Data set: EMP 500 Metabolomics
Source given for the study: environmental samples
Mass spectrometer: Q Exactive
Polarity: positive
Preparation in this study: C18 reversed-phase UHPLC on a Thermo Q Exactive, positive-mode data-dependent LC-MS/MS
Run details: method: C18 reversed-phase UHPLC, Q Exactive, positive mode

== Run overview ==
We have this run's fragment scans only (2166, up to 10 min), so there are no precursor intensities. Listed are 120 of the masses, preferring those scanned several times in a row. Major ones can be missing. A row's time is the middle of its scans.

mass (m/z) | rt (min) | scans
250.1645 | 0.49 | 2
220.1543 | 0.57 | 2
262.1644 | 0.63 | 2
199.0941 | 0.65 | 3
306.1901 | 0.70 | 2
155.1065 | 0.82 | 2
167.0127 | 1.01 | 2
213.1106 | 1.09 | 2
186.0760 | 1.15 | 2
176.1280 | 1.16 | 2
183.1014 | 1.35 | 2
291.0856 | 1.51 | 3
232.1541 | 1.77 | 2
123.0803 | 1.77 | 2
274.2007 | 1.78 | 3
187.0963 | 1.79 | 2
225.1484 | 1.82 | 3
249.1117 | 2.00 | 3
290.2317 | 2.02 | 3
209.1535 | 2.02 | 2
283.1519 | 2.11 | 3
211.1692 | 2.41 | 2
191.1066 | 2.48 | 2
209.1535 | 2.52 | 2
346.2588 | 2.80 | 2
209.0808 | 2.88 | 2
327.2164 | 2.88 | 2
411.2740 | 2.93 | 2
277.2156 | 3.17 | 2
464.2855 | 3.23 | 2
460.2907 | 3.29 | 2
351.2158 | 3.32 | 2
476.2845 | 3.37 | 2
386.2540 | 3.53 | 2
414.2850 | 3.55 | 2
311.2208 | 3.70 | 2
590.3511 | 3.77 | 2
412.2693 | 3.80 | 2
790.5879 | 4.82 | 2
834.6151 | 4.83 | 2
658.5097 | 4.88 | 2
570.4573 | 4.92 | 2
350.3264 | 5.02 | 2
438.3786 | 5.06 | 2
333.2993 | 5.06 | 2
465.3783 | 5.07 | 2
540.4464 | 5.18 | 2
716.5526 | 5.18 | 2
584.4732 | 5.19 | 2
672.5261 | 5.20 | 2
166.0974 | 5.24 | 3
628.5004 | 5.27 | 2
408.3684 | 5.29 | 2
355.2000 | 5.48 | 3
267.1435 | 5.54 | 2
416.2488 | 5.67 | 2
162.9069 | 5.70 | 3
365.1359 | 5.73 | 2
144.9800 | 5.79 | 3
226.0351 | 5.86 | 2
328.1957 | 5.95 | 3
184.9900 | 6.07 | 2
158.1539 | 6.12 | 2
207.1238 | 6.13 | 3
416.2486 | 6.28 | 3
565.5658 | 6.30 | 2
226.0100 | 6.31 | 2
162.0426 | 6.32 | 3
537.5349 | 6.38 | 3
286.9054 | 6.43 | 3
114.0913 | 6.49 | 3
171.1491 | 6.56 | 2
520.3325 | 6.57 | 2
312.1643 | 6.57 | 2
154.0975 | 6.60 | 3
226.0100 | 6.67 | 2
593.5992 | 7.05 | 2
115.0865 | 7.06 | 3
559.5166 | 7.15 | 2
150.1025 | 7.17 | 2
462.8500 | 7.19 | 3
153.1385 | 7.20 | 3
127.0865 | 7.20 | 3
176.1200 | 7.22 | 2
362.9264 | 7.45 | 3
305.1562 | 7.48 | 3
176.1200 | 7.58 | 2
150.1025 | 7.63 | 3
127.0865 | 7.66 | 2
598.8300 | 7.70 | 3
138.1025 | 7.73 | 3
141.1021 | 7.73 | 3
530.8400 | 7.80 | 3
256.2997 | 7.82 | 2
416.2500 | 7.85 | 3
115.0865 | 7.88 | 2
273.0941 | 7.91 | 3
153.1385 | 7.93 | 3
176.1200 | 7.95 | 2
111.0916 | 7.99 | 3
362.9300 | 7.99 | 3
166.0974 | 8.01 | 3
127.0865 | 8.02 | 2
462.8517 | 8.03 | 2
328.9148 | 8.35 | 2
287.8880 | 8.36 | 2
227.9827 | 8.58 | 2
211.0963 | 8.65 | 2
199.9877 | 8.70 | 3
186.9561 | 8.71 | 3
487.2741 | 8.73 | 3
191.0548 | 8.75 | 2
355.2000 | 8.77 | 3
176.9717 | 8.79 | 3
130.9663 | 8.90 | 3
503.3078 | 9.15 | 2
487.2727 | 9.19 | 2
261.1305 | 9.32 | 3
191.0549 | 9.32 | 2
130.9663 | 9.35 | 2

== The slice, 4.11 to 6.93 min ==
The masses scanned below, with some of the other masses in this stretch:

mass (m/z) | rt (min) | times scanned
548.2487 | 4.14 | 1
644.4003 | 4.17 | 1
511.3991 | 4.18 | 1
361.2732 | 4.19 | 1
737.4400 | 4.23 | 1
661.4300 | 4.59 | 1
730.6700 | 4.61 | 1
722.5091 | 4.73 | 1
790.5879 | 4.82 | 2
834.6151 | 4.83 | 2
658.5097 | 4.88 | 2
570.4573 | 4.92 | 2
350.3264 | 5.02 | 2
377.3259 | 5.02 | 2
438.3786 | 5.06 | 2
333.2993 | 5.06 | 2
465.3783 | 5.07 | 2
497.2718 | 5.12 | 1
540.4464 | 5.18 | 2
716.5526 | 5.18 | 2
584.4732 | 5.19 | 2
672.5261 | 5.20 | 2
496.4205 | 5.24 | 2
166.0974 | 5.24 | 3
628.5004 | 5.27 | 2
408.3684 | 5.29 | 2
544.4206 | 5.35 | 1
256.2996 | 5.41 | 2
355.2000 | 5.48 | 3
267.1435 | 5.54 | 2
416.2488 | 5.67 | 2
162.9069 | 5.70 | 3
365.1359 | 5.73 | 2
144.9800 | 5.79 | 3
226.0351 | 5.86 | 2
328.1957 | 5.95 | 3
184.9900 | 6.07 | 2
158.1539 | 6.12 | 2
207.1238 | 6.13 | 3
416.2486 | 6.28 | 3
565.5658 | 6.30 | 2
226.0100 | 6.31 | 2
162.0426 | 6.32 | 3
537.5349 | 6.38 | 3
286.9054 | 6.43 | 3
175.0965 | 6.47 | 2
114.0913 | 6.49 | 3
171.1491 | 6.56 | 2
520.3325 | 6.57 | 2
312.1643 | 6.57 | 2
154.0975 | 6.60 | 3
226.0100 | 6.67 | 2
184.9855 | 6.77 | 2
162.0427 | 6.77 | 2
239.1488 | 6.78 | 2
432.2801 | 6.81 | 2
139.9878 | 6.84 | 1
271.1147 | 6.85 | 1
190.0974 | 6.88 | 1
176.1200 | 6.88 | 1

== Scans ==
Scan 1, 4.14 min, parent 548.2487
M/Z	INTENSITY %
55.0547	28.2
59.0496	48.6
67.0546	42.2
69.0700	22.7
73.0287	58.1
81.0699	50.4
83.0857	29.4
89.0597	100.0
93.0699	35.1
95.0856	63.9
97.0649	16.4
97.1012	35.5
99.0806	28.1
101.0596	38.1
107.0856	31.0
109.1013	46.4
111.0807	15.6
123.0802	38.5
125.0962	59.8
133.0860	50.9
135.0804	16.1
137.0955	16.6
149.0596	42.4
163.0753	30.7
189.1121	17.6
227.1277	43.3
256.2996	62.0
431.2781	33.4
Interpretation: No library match. Tentative formulas, best first: C28H38NO10+ 0.78. Top candidate: [M+NH4]+ of C28H34O10. Under C28H38NO10+: peaks explained: 227.1277 C12H19O4+, 189.1121 C9H17O4+, 163.0753 C10H11O2+, 149.0596 C9H9O2+, 137.0955 C9H13O+, 135.0804 C9H11O+, 133.0860 C6H13O3+, 125.0962 C8H13O+, 123.0802 C8H11O+, 111.0807 C7H11O+, 109.1013 C8H13+, 107.0856 C8H11+, 101.0596 C5H9O2+, 99.0806 C6H11O+, 97.1012 C7H13+, 97.0649 C6H9O+, 95.0856 C7H11+, 93.0699 C7H9+, 89.0597 C4H9O2+, 83.0857 C6H11+, 81.0699 C6H9+, 73.0287 C3H5O2+, 69.0700 C5H9+, 67.0546 C5H7+, 59.0496 C3H7O+, 55.0547 C4H7+.

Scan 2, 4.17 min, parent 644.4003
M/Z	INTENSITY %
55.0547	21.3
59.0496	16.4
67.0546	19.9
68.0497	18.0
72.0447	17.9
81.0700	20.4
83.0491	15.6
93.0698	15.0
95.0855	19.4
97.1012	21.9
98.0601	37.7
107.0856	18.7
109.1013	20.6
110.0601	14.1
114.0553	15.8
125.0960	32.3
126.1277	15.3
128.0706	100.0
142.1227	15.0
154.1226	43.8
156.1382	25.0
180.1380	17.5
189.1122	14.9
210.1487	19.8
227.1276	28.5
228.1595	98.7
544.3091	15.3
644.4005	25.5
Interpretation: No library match. Tentative formulas, best first: C33H58NO11+ 0.63. Under C33H58NO11+: assigned ions: 544.3091 C27H46NO10+, 228.1595 C12H22NO3+, 227.1276 C12H19O4+, 210.1487 C12H20NO2+, 189.1122 C9H17O4+, 180.1380 C11H18NO+, 156.1382 C9H18NO+, 154.1226 C9H16NO+, 125.0960 C8H13O+, 109.1013 C8H13+, 107.0856 C8H11+, 97.1012 C7H13+, 95.0855 C7H11+, 93.0698 C7H9+, 83.0491 C5H7O+, 81.0700 C6H9+, 67.0546 C5H7+, 59.0496 C3H7O+, 55.0547 C4H7+.

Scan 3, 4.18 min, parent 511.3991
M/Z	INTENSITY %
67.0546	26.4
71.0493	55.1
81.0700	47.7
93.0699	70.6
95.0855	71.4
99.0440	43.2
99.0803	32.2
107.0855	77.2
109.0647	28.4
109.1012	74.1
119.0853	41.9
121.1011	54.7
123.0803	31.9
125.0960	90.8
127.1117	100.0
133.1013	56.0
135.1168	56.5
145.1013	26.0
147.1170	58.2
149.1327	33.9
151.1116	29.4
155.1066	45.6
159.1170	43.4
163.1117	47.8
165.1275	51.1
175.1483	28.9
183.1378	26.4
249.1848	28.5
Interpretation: Ion C30H55O6+, likely [M+H]+ of C30H54O6; structure open. Likely class: Prenol lipids.
Assigned peaks:
  m/z 67.0546 C5H7+
  m/z 71.0493 C4H7O+
  m/z 81.0700 C6H9+
  m/z 93.0699 C7H9+
  m/z 95.0855 C7H11+
  m/z 99.0440 C5H7O2+
  m/z 99.0803 C6H11O+
  m/z 107.0855 C8H11+
  m/z 109.0647 C7H9O+
  m/z 109.1012 C8H13+
  m/z 119.0853 C9H11+
  m/z 121.1011 C9H13+
  m/z 123.0803 C8H11O+
  m/z 125.0960 C8H13O+
  m/z 127.1117 C8H15O+
  m/z 133.1013 C10H13+
  m/z 135.1168 C10H15+
  m/z 145.1013 C11H13+
  m/z 147.1170 C11H15+
  m/z 149.1327 C11H17+
  m/z 151.1116 C10H15O+
  m/z 155.1066 C9H15O2+
  m/z 159.1170 C12H15+
  m/z 163.1117 C11H15O+
  m/z 165.1275 C11H17O+
  m/z 175.1483 C13H19+
  m/z 183.1378 C11H19O2+
  m/z 249.1848 C16H25O2+

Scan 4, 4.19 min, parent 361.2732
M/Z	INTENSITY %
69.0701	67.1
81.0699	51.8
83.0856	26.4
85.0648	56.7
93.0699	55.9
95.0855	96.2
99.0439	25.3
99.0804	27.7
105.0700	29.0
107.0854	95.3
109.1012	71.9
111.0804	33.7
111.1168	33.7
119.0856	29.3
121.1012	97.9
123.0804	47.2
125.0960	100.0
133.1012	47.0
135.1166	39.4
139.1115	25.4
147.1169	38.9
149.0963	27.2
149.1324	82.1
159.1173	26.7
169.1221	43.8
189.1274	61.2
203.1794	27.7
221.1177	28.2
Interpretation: Ion formula C23H37O3+; adduct and structure open.
Assigned peaks:
  m/z 69.0701 C5H9+
  m/z 81.0699 C6H9+
  m/z 83.0856 C6H11+
  m/z 85.0648 C5H9O+
  m/z 93.0699 C7H9+
  m/z 95.0855 C7H11+
  m/z 99.0439 C5H7O2+
  m/z 99.0804 C6H11O+
  m/z 105.0700 C8H9+
  m/z 107.0854 C8H11+
  m/z 109.1012 C8H13+
  m/z 111.0804 C7H11O+
  m/z 111.1168 C8H15+
  m/z 119.0856 C9H11+
  m/z 121.1012 C9H13+
  m/z 123.0804 C8H11O+
  m/z 125.0960 C8H13O+
  m/z 133.1012 C10H13+
  m/z 135.1166 C10H15+
  m/z 139.1115 C9H15O+
  m/z 147.1169 C11H15+
  m/z 149.0963 C10H13O+
  m/z 149.1324 C11H17+
  m/z 159.1173 C12H15+
  m/z 169.1221 C10H17O2+
  m/z 189.1274 C13H17O+
  m/z 203.1794 C15H23+
  m/z 221.1177 C13H17O3+

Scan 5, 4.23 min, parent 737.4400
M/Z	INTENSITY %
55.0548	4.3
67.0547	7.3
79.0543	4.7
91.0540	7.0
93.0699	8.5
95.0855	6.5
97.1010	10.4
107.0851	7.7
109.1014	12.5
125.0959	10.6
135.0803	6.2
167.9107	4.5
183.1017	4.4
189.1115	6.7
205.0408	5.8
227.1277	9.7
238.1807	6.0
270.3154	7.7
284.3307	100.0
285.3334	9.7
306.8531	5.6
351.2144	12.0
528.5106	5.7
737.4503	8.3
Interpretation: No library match. Tentative formulas, best first: C39H65N2O9S+ 0.17. Small ions: 135.0803 C9H11O+, 109.1014 C8H13+, 107.0851 C8H11+, 97.1010 C7H13+, 95.0855 C7H11+, 93.0699 C7H9+, 91.0540 C7H7+, 67.0547 C5H7+.

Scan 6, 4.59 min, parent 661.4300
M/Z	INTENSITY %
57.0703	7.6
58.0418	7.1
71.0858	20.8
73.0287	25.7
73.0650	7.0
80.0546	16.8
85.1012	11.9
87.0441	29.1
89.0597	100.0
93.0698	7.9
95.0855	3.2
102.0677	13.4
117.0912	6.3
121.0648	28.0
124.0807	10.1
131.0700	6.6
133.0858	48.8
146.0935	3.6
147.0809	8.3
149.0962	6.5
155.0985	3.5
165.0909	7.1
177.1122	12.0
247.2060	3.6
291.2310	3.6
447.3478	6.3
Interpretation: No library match. Tentative formulas, best first: C38H61O9+ 0.68. Top candidate: [M+H]+ of C38H60O9. Under C38H61O9+: assigned ions: 447.3478 C28H47O4+, 165.0909 C10H13O2+, 149.0962 C10H13O+, 147.0809 C10H11O+, 131.0700 C6H11O3+, 121.0648 C8H9O+, 117.0912 C6H13O2+, 93.0698 C7H9+, 87.0441 C4H7O2+, 85.1012 C6H13+, 73.0650 C4H9O+, 73.0287 C3H5O2+, 71.0858 C5H11+, 57.0703 C4H9+.

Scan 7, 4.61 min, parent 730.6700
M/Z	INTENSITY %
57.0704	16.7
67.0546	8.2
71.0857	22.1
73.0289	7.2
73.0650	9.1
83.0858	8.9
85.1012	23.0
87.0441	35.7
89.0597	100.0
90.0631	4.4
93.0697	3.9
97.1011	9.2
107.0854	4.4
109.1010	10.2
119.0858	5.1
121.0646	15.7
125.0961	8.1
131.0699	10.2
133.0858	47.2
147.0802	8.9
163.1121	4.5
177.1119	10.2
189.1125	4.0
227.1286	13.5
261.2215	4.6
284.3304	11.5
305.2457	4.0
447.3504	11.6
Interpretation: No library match. Formula: undetermined. Small ions: 133.0858 C6H13O3+, 125.0961 C8H13O+, 119.0858 C9H11+, 109.1010 C8H13+, 97.1011 C7H13+, 89.0597 C4H9O2+, 87.0441 C4H7O2+, 85.1012 C6H13+, 83.0858 C6H11+, 73.0650 C4H9O+, 73.0289 C3H5O2+, 71.0857 C5H11+, 67.0546 C5H7+, 57.0704 C4H9+.

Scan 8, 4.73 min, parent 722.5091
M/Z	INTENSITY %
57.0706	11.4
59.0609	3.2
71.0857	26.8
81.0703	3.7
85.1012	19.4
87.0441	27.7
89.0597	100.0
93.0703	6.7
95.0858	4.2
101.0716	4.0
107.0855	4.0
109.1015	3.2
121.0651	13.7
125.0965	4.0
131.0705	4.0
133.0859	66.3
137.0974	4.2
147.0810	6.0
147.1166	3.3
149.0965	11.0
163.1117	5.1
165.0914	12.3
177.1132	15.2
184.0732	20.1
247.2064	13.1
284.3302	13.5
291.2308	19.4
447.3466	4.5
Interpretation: Ion C37H72NO12+, likely [M+NH4]+ of C37H68O12; structure open.
Possible structures for C37H68O12 [M+NH4]+ (probability):
  CCCCCCCCCc1ccc(OCCOCCOCCOCCOCCOCCOCCOCCOCCOCCOCCO)cc1 (0.26)
  CCCCCCC(C)(C)c1ccc(OCCOCCOCCOCCOCCOCCOCCOCCOCCOCCOCCO)cc1 (0.08)
  something else (0.66)
Assigned peaks:
  m/z 57.0706 C4H9+
  m/z 71.0857 C5H11+
  m/z 85.1012 C6H13+
  m/z 87.0441 C4H7O2+
  m/z 89.0597 C4H9O2+
  m/z 93.0703 C7H9+
  m/z 95.0858 C7H11+
  m/z 107.0855 C8H11+
  m/z 121.0651 C8H9O+
  m/z 133.0859 C6H13O3+
  m/z 147.0810 C10H11O+
  m/z 149.0965 C10H13O+
  m/z 163.1117 C11H15O+
  m/z 165.0914 C10H13O2+
  m/z 247.2064 C17H27O+
  m/z 284.3302 C19H42N+
  m/z 291.2308 C19H31O2+

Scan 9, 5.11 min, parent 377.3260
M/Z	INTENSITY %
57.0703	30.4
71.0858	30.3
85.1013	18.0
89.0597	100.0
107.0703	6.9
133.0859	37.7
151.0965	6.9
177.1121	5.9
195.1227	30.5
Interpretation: Ion formula C21H45O5+; adduct and structure open. Likely class: Organooxygen compounds.
Assigned peaks:
  m/z 57.0703 C4H9+
  m/z 71.0858 C5H11+
  m/z 85.1013 C6H13+
  m/z 107.0703 C4H11O3+
  m/z 151.0965 C6H15O4+
  m/z 195.1227 C8H19O5+

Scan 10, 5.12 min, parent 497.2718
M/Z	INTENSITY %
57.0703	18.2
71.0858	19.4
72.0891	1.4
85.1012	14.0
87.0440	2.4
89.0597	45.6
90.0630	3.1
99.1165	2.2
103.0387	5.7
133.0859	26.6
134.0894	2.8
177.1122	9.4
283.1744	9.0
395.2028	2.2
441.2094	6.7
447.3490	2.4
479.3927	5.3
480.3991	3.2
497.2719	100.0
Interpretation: Ion C24H42NaO9+, likely [M+Na]+ of C24H42O9; structure open.
Assigned peaks:
  m/z 57.0703 C4H9+
  m/z 71.0858 C5H11+
  m/z 85.1012 C6H13+
  m/z 87.0440 C4H7O2+
  m/z 89.0597 C4H9O2+
  m/z 99.1165 C7H15+
  m/z 103.0387 C4H7O3+
  m/z 133.0859 C6H13O3+
  m/z 177.1122 C8H17O4+
  m/z 283.1744 C12H27O7+
  m/z 395.2028 C19H32NaO7+
  m/z 441.2094 C20H34NaO9+ (loss of C4H8)
  m/z 497.2719 C24H42NaO9+ (precursor)

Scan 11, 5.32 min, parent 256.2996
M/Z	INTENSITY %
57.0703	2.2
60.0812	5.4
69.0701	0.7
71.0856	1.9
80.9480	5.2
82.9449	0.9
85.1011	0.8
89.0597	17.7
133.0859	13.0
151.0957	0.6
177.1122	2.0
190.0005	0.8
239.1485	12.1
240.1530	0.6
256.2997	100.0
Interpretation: Best ion formula, uncertain: C17H38N+. The call may need more than this one scan.

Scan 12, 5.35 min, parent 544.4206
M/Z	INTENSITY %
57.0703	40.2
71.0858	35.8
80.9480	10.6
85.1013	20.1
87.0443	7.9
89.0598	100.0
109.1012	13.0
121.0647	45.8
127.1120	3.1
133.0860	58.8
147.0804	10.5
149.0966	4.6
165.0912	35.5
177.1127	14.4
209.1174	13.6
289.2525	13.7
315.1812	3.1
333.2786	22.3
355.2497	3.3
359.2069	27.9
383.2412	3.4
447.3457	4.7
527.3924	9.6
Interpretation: Ion formula C30H58NO7+; adduct and structure open. Likely class: Benzene and substituted derivatives.
Assigned peaks:
  m/z 57.0703 C4H9+
  m/z 71.0858 C5H11+
  m/z 85.1013 C6H13+
  m/z 87.0443 C4H7O2+
  m/z 109.1012 C8H13+
  m/z 121.0647 C8H9O+
  m/z 147.0804 C10H11O+
  m/z 149.0966 C10H13O+
  m/z 165.0912 C10H13O2+
  m/z 209.1174 C12H17O3+
  m/z 289.2525 C20H33O+
  m/z 359.2069 C18H31O7+
  m/z 447.3457 C28H47O4+
  m/z 527.3924 C30H55O7+ (loss of NH3)

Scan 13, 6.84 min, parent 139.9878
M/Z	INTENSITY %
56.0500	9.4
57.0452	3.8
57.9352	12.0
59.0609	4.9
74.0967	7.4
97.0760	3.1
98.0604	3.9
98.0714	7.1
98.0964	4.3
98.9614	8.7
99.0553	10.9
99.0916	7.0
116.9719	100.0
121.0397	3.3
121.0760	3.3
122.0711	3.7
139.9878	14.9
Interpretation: Likely nickel adduct ion: NiC4H6N2+.

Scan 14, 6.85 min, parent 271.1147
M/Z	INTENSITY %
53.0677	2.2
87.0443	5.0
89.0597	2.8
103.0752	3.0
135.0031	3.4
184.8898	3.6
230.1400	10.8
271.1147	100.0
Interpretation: Likely inorganic or metal-containing ion. A better scan would help confirm this.

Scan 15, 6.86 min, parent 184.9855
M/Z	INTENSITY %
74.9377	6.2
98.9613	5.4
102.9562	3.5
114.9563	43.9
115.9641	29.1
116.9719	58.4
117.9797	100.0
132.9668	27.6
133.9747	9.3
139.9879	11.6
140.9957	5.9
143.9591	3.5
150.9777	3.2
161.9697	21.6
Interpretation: Likely inorganic or metal-containing ion.

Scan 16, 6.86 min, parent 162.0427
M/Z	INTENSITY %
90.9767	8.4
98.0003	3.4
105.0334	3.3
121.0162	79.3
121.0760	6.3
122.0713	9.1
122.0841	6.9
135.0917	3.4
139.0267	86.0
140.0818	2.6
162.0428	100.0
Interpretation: Ion formula C6H9KN3+; adduct and structure open. Likely class: Diazines. This ion alone may not settle the call.
Assigned peaks:
  m/z 121.0162 C4H6KN2+ (loss of C2H3N)
  m/z 122.0713 C6H8N3+ (loss of HK)
  m/z 162.0428 C6H9KN3+ (precursor)

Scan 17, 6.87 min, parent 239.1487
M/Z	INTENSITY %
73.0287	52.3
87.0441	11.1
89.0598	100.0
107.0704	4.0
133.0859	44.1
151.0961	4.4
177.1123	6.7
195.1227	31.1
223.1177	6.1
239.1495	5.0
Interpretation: [M+H]+ of C10H22O6, probably pentaethylene glycol, OCCOCCOCCOCCOCCO. Likely class: Organooxygen compounds.
Possible structures for C10H22O6 [M+H]+ (probability):
  pentaethylene glycol, OCCOCCOCCOCCOCCO (0.88)
  something else (0.12)
Assigned peaks:
  m/z 73.0287 C3H5O2+
  m/z 87.0441 C4H7O2+
  m/z 89.0598 C4H9O2+ (piece *CCOCCO)
  m/z 107.0704 C4H11O3+ (piece *OCCOCCO)
  m/z 133.0859 C6H13O3+ (piece *CCOCCOCCO)
  m/z 151.0961 C6H15O4+ (piece *OCCOCCOCCO)
  m/z 177.1123 C8H17O4+ (piece *CCOCCOCCOCCO)
  m/z 195.1227 C8H19O5+ (loss of C2H4O)
  m/z 223.1177 C9H19O6+ (loss of CH4)
  m/z 239.1495 C10H23O6+ (precursor)

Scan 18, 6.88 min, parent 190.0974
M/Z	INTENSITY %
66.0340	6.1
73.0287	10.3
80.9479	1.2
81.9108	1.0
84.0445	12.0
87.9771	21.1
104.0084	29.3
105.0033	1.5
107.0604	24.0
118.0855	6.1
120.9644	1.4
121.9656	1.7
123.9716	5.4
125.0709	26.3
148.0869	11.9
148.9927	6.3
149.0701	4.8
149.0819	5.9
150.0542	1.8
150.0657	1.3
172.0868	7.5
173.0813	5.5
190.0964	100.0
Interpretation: Best ion formula, uncertain: C10H12N3O+.
Possible structures for C10H11N3O [M+H]+ (probability):
  Cc1cc(C)n2c(=O)cc(C)nc2n1 (in silico) (0.11)
  something else (0.89)
Assigned peaks:
  m/z 66.0340 C4H4N+
  m/z 84.0445 C4H6NO+
  m/z 107.0604 C6H7N2+ (loss of C4H5NO)
  m/z 125.0709 C6H9N2O+ (loss of C4H3N)
  m/z 148.0869 C8H10N3+ (loss of C2H2O)
  m/z 149.0701 C8H9N2O+ (loss of C2H3N)
  m/z 150.0657 C7H8N3O+ (loss of C3H4)
  m/z 172.0868 C10H10N3+ (loss of H2O)
  m/z 190.0964 C10H12N3O+ (precursor)

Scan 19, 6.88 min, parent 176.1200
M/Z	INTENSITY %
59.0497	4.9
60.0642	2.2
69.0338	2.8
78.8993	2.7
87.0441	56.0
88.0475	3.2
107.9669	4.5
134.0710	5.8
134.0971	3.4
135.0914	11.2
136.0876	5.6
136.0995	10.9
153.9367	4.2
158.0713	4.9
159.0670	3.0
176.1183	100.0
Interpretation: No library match. Formula: undetermined. Small ions: 134.0971 C9H12N+.

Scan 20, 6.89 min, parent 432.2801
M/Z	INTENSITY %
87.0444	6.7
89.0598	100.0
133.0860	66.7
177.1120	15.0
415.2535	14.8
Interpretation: [M+NH4]+ of C18H38O10, probably Nonaethylene glycol, OCCOCCOCCOCCOCCOCCOCCOCCOCCO. Likely class: Organooxygen compounds.
Possible structures for C18H38O10 [M+NH4]+ (probability):
  Nonaethylene glycol, OCCOCCOCCOCCOCCOCCOCCOCCOCCO (0.88)
  something else (0.12)
Assigned peaks:
  m/z 87.0444 C4H7O2+
  m/z 89.0598 C4H9O2+ (piece *CCOCCO)
  m/z 133.0860 C6H13O3+ (piece *CCOCCOCCO)
  m/z 177.1120 C8H17O4+ (piece *CCOCCOCCOCCO)
  m/z 415.2535 C18H39O10+ (loss of NH3)

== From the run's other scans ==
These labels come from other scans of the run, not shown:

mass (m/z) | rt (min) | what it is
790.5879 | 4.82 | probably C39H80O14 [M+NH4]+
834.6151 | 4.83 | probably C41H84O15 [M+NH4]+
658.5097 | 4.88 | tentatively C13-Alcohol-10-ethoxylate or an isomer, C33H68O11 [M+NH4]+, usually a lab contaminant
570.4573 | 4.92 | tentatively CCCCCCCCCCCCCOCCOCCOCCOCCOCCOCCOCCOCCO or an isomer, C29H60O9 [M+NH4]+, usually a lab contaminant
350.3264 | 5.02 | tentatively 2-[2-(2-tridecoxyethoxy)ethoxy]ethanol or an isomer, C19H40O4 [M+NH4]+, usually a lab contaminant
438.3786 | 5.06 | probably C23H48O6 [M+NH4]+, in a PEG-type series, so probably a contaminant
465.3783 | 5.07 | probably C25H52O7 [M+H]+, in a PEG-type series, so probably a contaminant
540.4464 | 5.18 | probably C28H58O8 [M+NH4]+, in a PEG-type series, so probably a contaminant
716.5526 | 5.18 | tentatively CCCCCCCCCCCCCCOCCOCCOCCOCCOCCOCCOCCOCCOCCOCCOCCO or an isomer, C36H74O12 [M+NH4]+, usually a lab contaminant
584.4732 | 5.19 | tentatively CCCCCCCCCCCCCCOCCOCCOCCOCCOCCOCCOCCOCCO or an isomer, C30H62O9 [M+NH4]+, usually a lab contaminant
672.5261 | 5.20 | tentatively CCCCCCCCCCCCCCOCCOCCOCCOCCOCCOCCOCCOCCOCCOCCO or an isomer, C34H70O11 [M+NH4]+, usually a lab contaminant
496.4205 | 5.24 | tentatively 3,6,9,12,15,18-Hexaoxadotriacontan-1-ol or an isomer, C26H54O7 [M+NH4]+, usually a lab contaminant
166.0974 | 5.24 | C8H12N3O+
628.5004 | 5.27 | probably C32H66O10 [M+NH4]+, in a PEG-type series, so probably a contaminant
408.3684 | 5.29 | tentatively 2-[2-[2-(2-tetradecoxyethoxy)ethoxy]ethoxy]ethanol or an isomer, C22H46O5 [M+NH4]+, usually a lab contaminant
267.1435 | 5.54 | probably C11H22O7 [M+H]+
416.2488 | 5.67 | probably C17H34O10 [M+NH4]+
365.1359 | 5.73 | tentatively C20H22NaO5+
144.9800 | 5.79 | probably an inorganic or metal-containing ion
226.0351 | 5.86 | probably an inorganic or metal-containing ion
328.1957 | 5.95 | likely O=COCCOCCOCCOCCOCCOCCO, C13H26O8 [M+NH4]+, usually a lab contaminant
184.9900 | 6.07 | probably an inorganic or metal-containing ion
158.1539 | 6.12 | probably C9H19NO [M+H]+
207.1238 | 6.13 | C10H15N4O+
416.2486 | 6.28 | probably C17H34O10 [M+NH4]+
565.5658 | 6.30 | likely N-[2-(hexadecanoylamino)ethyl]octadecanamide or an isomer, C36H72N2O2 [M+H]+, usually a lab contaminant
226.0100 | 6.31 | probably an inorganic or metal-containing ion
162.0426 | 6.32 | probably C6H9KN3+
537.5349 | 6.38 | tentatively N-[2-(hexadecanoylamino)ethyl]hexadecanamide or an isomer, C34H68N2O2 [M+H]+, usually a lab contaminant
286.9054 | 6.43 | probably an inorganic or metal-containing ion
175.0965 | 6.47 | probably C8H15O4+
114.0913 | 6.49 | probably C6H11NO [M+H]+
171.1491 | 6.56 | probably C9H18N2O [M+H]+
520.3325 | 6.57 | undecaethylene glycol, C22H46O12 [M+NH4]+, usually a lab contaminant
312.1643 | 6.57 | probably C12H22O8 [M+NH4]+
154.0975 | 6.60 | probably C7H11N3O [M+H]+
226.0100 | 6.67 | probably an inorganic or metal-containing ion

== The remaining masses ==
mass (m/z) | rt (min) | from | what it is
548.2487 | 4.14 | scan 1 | not assigned
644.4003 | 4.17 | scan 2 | not assigned
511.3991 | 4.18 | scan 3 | probably C30H54O6 [M+H]+
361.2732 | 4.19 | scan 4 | C23H37O3+
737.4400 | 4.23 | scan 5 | not assigned
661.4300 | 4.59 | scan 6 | not assigned
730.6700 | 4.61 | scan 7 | not assigned
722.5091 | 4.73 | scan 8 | probably C37H68O12 [M+NH4]+
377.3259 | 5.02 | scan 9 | C21H45O5+, in a PEG-type series, so probably a contaminant
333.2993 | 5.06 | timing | probably [M+H]+ of the molecule that gives 350.3264 (tentatively 2-[2-(2-tridecoxyethoxy)ethoxy]ethanol or an isomer), usually a lab contaminant
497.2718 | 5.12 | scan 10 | probably C24H42O9 [M+Na]+
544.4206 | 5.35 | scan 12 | C30H58NO7+
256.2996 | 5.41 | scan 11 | tentatively C17H38N+
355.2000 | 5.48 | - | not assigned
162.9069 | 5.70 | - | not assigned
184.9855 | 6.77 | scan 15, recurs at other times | probably an inorganic or metal-containing ion (perhaps background, or a peak's tail)
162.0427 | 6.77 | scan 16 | probably C6H9KN3+
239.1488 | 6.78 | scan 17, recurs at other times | likely pentaethylene glycol, C10H22O6 [M+H]+, usually a lab contaminant (perhaps background, or a peak's tail)
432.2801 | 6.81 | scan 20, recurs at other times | likely Nonaethylene glycol, C18H38O10 [M+NH4]+, usually a lab contaminant (perhaps background, or a peak's tail)
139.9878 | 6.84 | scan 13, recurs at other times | probably a nickel adduct ion (perhaps background, or a peak's tail)
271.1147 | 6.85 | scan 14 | probably an inorganic or metal-containing ion
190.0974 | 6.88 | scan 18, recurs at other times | tentatively C10H12N3O+ (perhaps background, or a peak's tail)
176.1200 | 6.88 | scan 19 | not assigned

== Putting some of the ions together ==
- At 5.02 min, 2 masses probably come from one molecule, tentatively 2-[2-(2-tridecoxyethoxy)ethoxy]ethanol or an isomer (C19H40O4), usually a lab contaminant: 350.3264 [M+NH4]+ and 333.2993 [M+H]+.